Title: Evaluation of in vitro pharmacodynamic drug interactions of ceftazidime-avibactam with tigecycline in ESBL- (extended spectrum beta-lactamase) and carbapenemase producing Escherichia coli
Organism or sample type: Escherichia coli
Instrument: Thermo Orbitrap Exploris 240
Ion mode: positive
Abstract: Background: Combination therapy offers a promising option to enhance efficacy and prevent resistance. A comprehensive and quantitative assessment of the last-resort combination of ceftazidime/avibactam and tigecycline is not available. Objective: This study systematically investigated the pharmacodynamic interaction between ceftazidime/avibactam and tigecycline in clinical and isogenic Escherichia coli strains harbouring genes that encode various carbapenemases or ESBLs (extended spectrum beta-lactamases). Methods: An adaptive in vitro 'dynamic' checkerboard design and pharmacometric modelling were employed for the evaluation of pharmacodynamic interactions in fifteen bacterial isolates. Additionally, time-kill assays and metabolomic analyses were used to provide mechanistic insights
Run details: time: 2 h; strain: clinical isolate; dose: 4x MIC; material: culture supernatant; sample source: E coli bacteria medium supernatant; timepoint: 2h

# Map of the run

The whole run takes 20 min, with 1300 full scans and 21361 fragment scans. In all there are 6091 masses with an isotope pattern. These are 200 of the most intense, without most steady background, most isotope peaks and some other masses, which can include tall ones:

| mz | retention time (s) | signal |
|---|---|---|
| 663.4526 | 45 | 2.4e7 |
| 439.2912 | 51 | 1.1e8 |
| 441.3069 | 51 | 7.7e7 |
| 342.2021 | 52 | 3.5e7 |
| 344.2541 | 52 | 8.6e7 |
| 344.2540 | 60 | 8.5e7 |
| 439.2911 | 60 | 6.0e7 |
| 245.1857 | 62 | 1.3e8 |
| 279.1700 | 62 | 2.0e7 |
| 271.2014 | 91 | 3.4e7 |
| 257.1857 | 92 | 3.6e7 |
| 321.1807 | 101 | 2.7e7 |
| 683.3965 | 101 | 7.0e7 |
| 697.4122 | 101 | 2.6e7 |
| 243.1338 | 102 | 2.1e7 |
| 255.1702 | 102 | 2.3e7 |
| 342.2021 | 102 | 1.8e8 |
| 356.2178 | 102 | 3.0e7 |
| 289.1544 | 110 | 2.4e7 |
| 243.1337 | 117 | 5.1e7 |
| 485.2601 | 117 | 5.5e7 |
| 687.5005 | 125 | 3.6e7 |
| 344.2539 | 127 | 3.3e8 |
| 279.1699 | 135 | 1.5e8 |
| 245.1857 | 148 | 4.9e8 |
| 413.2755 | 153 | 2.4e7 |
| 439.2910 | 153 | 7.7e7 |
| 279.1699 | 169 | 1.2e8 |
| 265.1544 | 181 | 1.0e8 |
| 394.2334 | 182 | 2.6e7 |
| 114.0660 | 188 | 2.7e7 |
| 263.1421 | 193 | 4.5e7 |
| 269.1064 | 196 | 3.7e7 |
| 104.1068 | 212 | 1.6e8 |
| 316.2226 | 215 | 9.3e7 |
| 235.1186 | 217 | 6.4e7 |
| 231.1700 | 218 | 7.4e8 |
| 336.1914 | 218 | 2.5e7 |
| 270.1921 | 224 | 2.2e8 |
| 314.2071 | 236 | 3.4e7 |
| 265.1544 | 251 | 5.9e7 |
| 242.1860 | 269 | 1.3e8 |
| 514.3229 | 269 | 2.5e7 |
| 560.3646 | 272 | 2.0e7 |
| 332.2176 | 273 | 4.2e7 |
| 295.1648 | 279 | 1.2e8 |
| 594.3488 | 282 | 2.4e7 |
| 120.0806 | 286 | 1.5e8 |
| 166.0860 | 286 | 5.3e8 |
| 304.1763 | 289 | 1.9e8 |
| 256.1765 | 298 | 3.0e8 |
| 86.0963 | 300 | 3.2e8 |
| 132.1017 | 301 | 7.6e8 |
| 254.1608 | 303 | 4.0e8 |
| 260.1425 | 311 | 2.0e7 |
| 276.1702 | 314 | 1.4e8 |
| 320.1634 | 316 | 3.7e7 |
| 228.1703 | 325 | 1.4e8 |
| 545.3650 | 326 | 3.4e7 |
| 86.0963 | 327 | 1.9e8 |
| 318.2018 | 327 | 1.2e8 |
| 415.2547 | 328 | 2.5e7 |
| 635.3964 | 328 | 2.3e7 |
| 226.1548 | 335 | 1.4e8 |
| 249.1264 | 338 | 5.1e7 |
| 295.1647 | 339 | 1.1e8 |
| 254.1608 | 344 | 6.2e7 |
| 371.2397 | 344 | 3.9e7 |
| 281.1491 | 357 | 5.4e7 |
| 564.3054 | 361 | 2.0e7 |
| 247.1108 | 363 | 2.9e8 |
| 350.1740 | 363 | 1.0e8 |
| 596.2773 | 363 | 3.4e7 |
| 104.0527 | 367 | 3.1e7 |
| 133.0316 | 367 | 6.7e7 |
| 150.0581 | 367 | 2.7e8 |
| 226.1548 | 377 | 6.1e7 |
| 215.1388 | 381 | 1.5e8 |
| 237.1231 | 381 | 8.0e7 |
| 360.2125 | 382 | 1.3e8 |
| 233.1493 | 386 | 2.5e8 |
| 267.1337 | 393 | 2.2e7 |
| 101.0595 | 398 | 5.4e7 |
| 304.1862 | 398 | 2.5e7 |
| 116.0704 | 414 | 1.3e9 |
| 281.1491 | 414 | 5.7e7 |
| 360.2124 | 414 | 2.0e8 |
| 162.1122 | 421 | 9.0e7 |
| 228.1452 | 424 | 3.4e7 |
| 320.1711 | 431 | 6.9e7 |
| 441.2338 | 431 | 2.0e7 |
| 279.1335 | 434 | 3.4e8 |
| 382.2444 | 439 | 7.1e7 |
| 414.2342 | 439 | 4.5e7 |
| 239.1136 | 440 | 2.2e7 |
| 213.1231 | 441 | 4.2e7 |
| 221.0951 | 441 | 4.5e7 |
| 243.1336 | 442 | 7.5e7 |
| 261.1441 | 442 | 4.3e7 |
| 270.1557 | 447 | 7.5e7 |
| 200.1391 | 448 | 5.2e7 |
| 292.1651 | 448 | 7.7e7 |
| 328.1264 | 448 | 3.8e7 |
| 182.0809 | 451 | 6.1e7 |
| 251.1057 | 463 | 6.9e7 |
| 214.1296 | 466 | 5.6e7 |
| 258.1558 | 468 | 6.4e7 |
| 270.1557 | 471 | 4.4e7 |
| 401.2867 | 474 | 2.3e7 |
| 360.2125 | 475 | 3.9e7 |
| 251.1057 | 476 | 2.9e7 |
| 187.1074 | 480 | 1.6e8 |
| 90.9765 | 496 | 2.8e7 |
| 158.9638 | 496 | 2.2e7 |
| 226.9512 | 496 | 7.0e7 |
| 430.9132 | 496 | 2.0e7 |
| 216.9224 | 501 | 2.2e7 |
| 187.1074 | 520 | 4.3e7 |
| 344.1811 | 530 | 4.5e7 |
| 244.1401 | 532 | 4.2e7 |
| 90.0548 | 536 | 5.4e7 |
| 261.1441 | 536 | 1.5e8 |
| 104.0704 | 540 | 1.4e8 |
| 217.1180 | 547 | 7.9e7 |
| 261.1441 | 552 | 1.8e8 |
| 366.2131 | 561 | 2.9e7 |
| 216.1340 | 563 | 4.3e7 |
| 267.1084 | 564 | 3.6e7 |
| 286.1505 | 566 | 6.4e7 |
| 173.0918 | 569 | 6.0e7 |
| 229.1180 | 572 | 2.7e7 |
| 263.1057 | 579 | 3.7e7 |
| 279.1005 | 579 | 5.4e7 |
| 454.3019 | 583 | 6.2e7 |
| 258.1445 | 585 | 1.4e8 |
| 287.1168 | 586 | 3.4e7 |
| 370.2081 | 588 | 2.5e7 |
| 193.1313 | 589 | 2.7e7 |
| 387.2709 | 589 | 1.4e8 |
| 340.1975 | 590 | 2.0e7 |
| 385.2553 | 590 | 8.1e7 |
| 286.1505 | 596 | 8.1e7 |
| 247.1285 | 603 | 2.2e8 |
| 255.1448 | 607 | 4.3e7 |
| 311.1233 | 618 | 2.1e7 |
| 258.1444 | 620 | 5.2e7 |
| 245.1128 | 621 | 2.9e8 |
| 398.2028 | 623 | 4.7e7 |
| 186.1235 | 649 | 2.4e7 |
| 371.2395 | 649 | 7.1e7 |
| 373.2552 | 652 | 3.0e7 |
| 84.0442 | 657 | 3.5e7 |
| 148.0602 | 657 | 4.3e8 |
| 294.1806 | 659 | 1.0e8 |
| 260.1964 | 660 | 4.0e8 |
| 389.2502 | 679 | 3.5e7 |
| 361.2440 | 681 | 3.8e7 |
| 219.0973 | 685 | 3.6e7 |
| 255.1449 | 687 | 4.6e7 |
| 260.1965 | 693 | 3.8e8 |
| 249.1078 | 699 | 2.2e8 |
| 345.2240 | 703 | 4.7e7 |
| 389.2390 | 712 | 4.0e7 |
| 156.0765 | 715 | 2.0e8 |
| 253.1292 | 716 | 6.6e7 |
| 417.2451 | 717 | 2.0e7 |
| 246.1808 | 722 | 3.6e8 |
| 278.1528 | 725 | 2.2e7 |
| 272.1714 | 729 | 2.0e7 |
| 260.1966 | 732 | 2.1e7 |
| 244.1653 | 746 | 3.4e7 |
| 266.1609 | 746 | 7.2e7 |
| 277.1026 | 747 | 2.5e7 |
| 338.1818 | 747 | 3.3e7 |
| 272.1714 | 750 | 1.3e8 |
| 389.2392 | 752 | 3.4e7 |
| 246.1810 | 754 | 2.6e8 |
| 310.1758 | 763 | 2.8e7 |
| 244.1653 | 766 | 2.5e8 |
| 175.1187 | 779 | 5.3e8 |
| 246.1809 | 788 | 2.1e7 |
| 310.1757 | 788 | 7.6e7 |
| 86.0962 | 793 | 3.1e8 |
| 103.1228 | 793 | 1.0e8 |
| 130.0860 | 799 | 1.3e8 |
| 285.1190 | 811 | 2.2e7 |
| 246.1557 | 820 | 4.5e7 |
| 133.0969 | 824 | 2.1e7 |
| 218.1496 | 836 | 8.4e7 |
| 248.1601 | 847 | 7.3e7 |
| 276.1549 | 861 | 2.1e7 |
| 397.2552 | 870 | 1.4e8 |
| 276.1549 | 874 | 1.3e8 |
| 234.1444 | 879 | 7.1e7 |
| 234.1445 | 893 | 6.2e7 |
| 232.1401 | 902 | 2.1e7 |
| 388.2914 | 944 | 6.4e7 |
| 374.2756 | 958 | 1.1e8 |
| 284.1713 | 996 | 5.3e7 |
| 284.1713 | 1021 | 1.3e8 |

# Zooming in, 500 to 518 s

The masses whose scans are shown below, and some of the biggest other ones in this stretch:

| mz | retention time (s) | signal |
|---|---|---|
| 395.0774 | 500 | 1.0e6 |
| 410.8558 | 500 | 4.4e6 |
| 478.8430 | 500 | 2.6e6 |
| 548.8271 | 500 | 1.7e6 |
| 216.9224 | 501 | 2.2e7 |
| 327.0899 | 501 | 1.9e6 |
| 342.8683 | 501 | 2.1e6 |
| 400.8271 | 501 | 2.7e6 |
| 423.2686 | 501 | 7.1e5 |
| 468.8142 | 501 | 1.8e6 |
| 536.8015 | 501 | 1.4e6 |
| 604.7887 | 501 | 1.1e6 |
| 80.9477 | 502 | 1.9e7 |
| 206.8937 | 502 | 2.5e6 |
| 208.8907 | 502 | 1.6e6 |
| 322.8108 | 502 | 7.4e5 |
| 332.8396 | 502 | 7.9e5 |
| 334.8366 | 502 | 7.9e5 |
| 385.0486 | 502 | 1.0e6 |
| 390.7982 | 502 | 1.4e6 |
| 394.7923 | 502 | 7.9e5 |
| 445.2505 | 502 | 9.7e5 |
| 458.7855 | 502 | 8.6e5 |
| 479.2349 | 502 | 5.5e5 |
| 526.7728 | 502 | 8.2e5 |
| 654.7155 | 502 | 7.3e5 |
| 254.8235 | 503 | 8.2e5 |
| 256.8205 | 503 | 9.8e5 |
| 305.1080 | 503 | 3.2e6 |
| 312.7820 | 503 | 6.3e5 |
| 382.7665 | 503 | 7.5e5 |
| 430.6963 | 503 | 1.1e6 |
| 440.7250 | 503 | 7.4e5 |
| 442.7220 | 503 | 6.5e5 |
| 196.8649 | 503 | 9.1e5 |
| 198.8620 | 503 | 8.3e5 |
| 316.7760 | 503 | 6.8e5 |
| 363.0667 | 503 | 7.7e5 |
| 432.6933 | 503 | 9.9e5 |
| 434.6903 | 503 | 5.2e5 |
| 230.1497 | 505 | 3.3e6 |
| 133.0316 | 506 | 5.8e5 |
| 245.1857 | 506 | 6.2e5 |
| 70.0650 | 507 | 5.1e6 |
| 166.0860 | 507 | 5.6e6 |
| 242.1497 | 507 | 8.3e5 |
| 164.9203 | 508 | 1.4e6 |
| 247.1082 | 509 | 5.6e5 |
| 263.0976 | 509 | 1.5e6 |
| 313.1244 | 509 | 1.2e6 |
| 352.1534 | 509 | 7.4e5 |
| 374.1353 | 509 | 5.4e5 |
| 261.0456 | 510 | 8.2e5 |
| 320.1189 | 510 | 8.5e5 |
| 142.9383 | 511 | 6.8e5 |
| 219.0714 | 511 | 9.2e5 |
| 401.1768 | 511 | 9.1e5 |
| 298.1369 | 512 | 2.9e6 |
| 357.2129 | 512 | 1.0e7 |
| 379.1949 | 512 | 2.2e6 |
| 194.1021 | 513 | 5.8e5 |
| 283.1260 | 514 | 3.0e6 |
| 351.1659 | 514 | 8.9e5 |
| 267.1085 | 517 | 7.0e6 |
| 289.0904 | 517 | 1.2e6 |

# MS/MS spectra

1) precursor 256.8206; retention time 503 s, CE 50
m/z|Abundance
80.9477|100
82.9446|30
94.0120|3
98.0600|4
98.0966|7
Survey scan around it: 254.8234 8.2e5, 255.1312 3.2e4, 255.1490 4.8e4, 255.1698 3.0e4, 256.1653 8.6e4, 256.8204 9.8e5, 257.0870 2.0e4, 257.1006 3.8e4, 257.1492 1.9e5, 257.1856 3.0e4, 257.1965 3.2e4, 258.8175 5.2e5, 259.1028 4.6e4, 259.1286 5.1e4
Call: Likely inorganic or metal-containing ion. (p = 0.80)

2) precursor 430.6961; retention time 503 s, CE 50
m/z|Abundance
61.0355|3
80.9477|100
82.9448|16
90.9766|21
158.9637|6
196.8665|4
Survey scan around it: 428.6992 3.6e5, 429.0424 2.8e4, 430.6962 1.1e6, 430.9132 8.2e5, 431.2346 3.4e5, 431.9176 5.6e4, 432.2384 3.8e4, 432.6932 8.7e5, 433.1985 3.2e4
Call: Likely inorganic or metal-containing ion. (p = 0.80)

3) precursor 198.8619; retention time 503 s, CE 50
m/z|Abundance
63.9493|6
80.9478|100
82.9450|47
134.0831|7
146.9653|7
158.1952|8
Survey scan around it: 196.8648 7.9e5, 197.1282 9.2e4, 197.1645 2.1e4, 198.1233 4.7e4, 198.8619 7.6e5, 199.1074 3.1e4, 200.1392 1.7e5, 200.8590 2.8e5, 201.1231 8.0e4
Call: Likely inorganic or metal-containing ion. This scan alone may not settle the call. (p = 0.78)

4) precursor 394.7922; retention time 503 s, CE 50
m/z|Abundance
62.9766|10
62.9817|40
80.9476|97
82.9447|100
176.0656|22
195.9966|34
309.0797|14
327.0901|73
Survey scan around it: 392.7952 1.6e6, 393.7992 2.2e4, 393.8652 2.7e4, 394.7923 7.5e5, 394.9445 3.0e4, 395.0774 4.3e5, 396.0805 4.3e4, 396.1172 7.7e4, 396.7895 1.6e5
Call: Likely inorganic or metal-containing ion. (p = 0.80)

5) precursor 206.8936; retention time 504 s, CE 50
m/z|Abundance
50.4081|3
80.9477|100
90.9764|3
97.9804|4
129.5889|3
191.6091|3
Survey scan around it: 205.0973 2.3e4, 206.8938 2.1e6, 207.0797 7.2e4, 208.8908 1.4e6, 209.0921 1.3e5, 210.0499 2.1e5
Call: Probably not a sample metabolite as such: salt cluster ion, CHO2Cl2Na4+. This scan alone may not settle the call. (p = 0.95)

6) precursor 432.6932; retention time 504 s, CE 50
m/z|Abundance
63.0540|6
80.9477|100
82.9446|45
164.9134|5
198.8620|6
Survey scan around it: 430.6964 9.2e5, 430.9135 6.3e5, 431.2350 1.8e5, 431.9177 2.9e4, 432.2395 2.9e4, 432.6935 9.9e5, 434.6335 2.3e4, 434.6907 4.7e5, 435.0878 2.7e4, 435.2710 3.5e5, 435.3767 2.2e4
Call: Likely inorganic or metal-containing ion. This scan alone may not settle the call. (p = 0.78)

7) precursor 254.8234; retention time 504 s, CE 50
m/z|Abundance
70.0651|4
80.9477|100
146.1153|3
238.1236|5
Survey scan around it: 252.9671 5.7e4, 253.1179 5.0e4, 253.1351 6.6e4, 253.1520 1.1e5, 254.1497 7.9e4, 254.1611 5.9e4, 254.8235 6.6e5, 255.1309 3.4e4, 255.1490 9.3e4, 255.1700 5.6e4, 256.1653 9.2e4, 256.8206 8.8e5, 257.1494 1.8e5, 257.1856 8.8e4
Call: Likely inorganic or metal-containing ion. This scan alone may not settle the call. (p = 0.78)

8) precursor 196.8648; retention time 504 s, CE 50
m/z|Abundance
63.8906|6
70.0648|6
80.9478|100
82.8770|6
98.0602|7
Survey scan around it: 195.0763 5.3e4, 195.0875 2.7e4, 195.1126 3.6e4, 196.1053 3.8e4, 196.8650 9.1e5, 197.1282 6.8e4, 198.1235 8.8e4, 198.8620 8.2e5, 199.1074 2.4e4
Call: Not annotated.

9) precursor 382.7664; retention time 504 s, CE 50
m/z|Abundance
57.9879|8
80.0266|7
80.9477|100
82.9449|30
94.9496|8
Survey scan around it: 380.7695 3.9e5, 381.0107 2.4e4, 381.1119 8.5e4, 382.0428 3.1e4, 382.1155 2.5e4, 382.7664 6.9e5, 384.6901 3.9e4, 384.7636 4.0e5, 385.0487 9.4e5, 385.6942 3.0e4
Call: Likely inorganic or metal-containing ion. (p = 0.65)

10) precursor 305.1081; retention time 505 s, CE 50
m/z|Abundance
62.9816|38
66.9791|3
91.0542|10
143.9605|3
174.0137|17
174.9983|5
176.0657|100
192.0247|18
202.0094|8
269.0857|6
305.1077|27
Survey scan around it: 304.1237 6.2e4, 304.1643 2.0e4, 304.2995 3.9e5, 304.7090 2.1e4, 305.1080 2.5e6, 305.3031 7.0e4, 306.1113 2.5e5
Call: Neutral losses: C5H7NO3 to 176.0657. By mass alone: 91.0542 C7H7+.

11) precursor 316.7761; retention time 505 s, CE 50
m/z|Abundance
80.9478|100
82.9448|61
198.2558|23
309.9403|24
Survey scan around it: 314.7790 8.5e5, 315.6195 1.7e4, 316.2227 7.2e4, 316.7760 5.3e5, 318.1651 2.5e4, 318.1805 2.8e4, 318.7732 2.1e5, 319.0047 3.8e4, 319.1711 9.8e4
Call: Likely inorganic or metal-containing ion. (p = 0.65)

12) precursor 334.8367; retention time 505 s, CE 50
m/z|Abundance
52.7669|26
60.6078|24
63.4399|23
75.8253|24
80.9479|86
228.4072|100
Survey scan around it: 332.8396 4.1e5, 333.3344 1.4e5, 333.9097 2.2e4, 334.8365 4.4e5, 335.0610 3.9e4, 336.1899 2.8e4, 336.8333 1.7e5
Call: Likely inorganic or metal-containing ion. This scan alone may not settle the call. (p = 0.78)

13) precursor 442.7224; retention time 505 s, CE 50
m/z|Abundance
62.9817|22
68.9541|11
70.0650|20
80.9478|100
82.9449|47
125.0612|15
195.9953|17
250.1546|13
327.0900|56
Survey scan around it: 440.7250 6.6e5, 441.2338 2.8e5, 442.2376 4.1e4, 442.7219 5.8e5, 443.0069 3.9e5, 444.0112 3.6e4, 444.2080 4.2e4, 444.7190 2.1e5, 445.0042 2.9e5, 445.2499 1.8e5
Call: Likely inorganic or metal-containing ion. (p = 0.80)

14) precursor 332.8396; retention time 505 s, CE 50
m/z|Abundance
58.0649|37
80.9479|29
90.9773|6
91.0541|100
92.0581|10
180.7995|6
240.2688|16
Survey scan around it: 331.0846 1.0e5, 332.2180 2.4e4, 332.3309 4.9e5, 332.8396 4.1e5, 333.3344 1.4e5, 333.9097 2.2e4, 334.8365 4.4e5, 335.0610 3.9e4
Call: By mass alone: 91.0541 C7H7+, 58.0649 C3H8N+. Commonly read as 91.0541 (benzyl or tropylium), though other structures fit.

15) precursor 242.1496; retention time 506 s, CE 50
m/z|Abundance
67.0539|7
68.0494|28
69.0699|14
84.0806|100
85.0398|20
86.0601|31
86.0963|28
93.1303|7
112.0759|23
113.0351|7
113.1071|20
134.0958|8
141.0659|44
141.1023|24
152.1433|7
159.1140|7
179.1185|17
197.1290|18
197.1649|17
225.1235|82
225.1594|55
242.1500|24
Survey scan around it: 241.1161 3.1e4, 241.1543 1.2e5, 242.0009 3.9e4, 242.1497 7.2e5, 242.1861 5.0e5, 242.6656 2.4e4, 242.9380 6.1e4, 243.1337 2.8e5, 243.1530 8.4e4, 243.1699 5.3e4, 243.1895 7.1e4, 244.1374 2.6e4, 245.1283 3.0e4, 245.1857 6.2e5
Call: Likely formula C11H19N3O3 ([M+H]+, ion C11H20N3O3+). (p = 0.87). Likely class: Carboxylic acids and derivatives.
Peaks:
- 67.0539 C5H7+
- 68.0494 C4H6N+
- 69.0699 C5H9+
- 84.0806 C5H10N+
- 85.0398 C3H5N2O+
- 86.0601 C4H8NO+
- 86.0963 C5H12N+
- 112.0759 C6H10NO+
- 113.0351 C4H5N2O2+
- 113.1071 C6H13N2+
- 134.0958 C9H12N+
- 141.0659 C6H9N2O2+
- 141.1023 C7H13N2O+
- 152.1433 C10H18N+ loss of CH2N2O3
- 179.1185 C10H15N2O+ loss of CH5NO2
- 197.1290 C10H17N2O2+ loss of CH3NO
- 225.1235 C11H17N2O3+ loss of NH3
- 242.1500 C11H20N3O3+ (precursor)
Ranked candidates for C11H19N3O3 [M+H]+:
- NCCCCC1NC(=O)C2CC(O)CN2C1=O (in silico), p=0.12
- none of these, p=0.88

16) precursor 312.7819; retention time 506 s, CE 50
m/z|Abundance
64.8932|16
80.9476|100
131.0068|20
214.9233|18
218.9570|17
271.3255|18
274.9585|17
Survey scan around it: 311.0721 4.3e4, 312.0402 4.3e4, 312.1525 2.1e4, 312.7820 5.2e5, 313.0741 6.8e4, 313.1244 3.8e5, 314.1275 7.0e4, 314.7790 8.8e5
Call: Likely inorganic or metal-containing ion. (p = 0.65)

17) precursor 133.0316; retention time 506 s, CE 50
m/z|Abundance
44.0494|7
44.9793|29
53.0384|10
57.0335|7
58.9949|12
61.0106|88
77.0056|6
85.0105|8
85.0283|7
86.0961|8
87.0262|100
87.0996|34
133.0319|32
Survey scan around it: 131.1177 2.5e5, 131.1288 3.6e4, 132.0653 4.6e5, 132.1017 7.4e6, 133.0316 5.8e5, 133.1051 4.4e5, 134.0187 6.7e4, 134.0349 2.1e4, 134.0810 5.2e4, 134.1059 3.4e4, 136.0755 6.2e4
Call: Likely formula C5H8O2S ([M+H]+, ion C5H9O2S+). (p = 0.73).
Peaks:
- 44.9793 CHS+ loss of C4H8O2
- 53.0384 C4H5+ loss of CH4O2S
- 57.0335 C3H5O+ loss of C2H4OS
- 58.9949 C2H3S+ loss of C3H6O2
- 61.0106 C2H5S+ loss of C3H4O2
- 77.0056 C2H5OS+ loss of C3H4O
- 85.0105 C4H5S+ loss of CH4O2
- 85.0283 C4H5O2+ loss of CH4S
- 87.0262 C4H7S+ loss of CH2O2
- 133.0319 C5H9O2S+ (precursor)
Ranked candidates for C5H8O2S [M+H]+:
- 3-methylsulfanyloxolan-2-one, CSC1CCOC1=O, p=0.19
- none of these, p=0.81

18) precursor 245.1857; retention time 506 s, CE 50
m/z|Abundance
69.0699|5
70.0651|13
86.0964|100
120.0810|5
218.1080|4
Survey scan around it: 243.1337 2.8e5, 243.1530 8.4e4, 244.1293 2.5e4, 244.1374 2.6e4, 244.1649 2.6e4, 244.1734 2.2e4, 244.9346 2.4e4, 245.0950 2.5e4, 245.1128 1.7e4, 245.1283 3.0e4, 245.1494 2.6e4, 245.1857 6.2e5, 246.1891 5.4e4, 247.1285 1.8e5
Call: Tentatively H-Leu-Ile-OH, CCC(C)C(NC(=O)C(N)CC(C)C)C(=O)O or a related isomer (C12H24N2O3, [M+H]+). (p = 0.58). Likely class: Carboxylic acids and derivatives.
Peaks:
- 69.0699 C5H9+
- 70.0651 C4H8N+
- 86.0964 C5H12N+
- 120.0810 C8H10N+

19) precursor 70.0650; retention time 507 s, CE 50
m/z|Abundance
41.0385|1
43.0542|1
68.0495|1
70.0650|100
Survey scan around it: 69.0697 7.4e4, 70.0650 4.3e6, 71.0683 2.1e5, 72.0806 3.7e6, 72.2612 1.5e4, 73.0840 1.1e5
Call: The ion is C4H8N+. Possibly formed in the source. (p = 0.99).
Peaks:
- 41.0385 C3H5+ loss of CH3N
- 43.0542 C3H7+ loss of HCN
- 70.0650 C4H8N+ (precursor)

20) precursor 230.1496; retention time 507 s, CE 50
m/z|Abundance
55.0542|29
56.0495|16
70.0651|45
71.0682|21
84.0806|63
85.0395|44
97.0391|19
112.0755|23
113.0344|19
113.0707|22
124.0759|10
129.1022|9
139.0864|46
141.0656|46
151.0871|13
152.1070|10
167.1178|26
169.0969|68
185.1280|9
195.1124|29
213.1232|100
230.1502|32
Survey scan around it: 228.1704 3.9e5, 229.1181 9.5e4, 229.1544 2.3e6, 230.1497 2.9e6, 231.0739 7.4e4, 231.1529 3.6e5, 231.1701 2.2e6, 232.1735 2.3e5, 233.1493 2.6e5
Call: Likely formula C10H19N3O3 ([M+H]+, ion C10H20N3O3+). (p = 0.83).
Peaks:
- 55.0542 C4H7+
- 56.0495 C3H6N+
- 70.0651 C4H8N+
- 84.0806 C5H10N+
- 85.0395 C3H5N2O+
- 97.0391 C4H5N2O+
- 112.0755 C6H10NO+
- 113.0344 C4H5N2O2+
- 113.0707 C5H9N2O+
- 124.0759 C7H10NO+
- 129.1022 C6H13N2O+
- 139.0864 C7H11N2O+ loss of C3H9NO2
- 141.0656 C6H9N2O2+ loss of C4H11NO
- 151.0871 C8H11N2O+
- 152.1070 C9H14NO+ loss of CH6N2O2
- 167.1178 C9H15N2O+ loss of CH5NO2
- 169.0969 C8H13N2O2+ loss of C2H7NO
- 185.1280 C9H17N2O2+ loss of CH3NO
- 195.1124 C10H15N2O2+ loss of H2O + NH3
- 213.1232 C10H17N2O3+ loss of NH3
- 230.1502 C10H20N3O3+ (precursor)
Ranked candidates for C10H19N3O3 [M+H]+:
- CC(O)C1NC(=O)C(CCCCN)NC1=O (in silico), p=0.13
- none of these, p=0.87

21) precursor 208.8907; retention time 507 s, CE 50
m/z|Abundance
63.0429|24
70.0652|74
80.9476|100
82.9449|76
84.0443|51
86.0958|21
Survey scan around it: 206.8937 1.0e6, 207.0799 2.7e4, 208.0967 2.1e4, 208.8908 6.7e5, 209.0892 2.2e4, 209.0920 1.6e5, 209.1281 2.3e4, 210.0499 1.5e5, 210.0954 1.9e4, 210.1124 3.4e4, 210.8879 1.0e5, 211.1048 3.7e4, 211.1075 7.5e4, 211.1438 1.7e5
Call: No confident match or formula.

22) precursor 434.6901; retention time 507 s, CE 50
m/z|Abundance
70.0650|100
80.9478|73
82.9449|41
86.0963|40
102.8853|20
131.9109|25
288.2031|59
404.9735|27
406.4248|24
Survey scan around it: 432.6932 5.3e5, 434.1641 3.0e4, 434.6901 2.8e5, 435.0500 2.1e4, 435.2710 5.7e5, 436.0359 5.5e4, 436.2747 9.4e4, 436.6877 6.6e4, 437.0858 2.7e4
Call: Likely inorganic or metal-containing ion. This scan alone may not settle the call. (p = 0.78)

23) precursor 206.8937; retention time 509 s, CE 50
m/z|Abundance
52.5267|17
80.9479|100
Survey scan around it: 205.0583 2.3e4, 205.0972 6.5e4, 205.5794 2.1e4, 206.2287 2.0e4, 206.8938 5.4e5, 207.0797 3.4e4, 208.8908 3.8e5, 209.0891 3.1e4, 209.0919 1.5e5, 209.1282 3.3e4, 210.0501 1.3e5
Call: Probably not a sample metabolite as such: salt cluster ion, CHO2Cl2Na4+. This scan alone may not settle the call. (p = 0.95)

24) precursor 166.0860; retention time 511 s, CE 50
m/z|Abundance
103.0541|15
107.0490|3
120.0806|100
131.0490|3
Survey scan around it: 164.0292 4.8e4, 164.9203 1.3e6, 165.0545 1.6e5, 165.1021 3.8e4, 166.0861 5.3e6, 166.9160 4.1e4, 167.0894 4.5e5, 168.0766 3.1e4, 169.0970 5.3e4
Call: Level 2: Phenylalanine | C9H11NO2 | [M+H]+ | NC(Cc1ccccc1)C(=O)O. Compound class: Organic acids and derivatives > Carboxylic acids and derivatives.
Peaks:
- 103.0541 C8H7+ loss of CH5NO2
- 107.0490 C7H7O+ loss of C2H5NO
- 120.0806 C8H10N+ loss of CH2O2
- 131.0490 C9H7O+ loss of H2O + NH3

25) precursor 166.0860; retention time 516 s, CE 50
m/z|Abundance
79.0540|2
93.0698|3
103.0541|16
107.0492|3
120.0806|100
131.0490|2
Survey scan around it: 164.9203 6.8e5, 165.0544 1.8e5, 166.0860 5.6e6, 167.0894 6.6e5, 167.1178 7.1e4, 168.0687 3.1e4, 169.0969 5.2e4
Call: [M+H]+, C9H11NO2, C(=O)(O)C(N)Cc1ccccc1, Phenylalanine [level 2]. (Carboxylic acids and derivatives).
Peaks:
- 79.0540 C6H7+ loss of C3H5NO2
- 93.0698 C7H9+ loss of C2H3NO2
- 103.0541 C8H7+ loss of CH5NO2
- 107.0492 C7H7O+ loss of C2H5NO
- 120.0806 C8H10N+ loss of CH2O2
- 131.0490 C9H7O+ loss of H2O + NH3

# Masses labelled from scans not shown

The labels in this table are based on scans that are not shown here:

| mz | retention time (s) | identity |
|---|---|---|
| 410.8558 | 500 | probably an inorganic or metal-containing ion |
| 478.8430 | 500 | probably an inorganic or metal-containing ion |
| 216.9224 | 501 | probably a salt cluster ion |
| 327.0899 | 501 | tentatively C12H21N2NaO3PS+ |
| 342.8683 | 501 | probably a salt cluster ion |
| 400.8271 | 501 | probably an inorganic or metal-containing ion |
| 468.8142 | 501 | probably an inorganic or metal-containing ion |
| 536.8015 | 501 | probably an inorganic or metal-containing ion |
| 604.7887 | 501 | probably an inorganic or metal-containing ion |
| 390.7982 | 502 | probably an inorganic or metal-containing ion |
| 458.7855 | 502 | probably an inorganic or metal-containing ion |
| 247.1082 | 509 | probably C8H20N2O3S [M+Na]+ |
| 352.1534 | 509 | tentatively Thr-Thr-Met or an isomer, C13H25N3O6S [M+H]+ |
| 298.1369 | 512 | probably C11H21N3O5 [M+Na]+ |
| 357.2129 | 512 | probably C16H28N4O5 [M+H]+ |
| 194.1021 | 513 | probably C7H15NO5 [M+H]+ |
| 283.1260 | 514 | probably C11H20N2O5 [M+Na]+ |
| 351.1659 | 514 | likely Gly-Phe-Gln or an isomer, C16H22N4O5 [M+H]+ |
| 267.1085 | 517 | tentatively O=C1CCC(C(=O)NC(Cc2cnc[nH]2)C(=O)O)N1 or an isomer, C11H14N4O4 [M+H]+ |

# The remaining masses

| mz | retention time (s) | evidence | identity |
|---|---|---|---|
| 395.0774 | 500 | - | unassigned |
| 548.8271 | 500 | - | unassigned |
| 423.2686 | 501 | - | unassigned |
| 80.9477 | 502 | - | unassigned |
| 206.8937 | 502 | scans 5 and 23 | probably a salt cluster ion |
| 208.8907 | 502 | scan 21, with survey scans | probably an isotope peak of 206.8937 |
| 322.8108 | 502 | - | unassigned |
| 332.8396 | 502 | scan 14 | unassigned |
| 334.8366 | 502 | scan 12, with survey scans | probably an isotope peak of 332.8396 |
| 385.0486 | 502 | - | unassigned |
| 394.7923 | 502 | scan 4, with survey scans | probably an isotope peak of 392.7953 |
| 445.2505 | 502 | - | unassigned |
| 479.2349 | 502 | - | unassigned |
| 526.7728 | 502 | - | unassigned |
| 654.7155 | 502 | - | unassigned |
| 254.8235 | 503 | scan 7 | probably an inorganic or metal-containing ion |
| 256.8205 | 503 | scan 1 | probably an inorganic or metal-containing ion |
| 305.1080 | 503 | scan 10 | unassigned |
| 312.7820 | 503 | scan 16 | probably an inorganic or metal-containing ion |
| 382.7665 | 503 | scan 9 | probably an inorganic or metal-containing ion |
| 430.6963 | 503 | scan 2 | probably an inorganic or metal-containing ion |
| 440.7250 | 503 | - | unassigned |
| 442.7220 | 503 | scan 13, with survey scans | probably an isotope peak of 440.7250 |
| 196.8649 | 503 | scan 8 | unassigned |
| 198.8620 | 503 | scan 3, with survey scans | probably an isotope peak of 196.8649 |
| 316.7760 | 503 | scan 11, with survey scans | probably an isotope peak of 314.7791 |
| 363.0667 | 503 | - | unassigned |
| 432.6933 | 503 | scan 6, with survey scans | probably an isotope peak of 430.6963 |
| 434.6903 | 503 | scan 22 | probably an inorganic or metal-containing ion |
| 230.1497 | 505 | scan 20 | probably C10H19N3O3 [M+H]+ |
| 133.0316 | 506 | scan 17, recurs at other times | probably C5H8O2S [M+H]+ (perhaps background, or a peak's tail) |
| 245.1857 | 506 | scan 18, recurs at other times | tentatively H-Leu-Ile-OH or an isomer, C12H24N2O3 [M+H]+ (perhaps background, or a peak's tail) |
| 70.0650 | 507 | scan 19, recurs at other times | C4H8N+ (perhaps background, or a peak's tail) |
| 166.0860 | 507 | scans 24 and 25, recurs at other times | putatively Phenylalanine, C9H11NO2 [M+H]+ (perhaps background, or a peak's tail) |
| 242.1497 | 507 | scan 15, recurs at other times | probably C11H19N3O3 [M+H]+ (perhaps background, or a peak's tail) |
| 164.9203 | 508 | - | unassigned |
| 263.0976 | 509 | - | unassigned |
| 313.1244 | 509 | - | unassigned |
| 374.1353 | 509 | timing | probably [M+Na]+ of the molecule that gives 352.1534 (tentatively Thr-Thr-Met or an isomer) |
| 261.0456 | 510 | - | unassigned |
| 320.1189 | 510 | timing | probably [M+2Na-H]+ of the molecule that gives 298.1369 (C11H21N3O5) |
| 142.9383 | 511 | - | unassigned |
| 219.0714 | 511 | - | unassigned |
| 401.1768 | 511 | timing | probably [M+2Na-H]+ of the molecule that gives 357.2129 (C16H28N4O5) |
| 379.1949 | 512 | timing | probably [M+Na]+ of the molecule that gives 357.2129 (C16H28N4O5) |
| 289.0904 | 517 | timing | probably [M+Na]+ of the molecule that gives 267.1085 (tentatively O=C1CCC(C(=O)NC(Cc2cnc[nH]2)C(=O)O)N1 or an isomer) |

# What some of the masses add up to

- At 509 s, 2 masses probably come from one molecule, tentatively Thr-Thr-Met or an isomer (C13H25N3O6S): 352.1534 [M+H]+ and 374.1353 [M+Na]+.
- At 512 s, 3 masses probably come from one molecule, C16H28N4O5: 357.2129 [M+H]+, 379.1949 [M+Na]+ and 401.1768 [M+2Na-H]+.
- At 512 s, 2 masses probably come from one molecule, C11H21N3O5: 298.1369 [M+Na]+ and 320.1189 [M+2Na-H]+.
- At 517 s, 2 masses probably come from one molecule, tentatively O=C1CCC(C(=O)NC(Cc2cnc[nH]2)C(=O)O)N1 or an isomer (C11H14N4O4): 267.1085 [M+H]+ and 289.0904 [M+Na]+.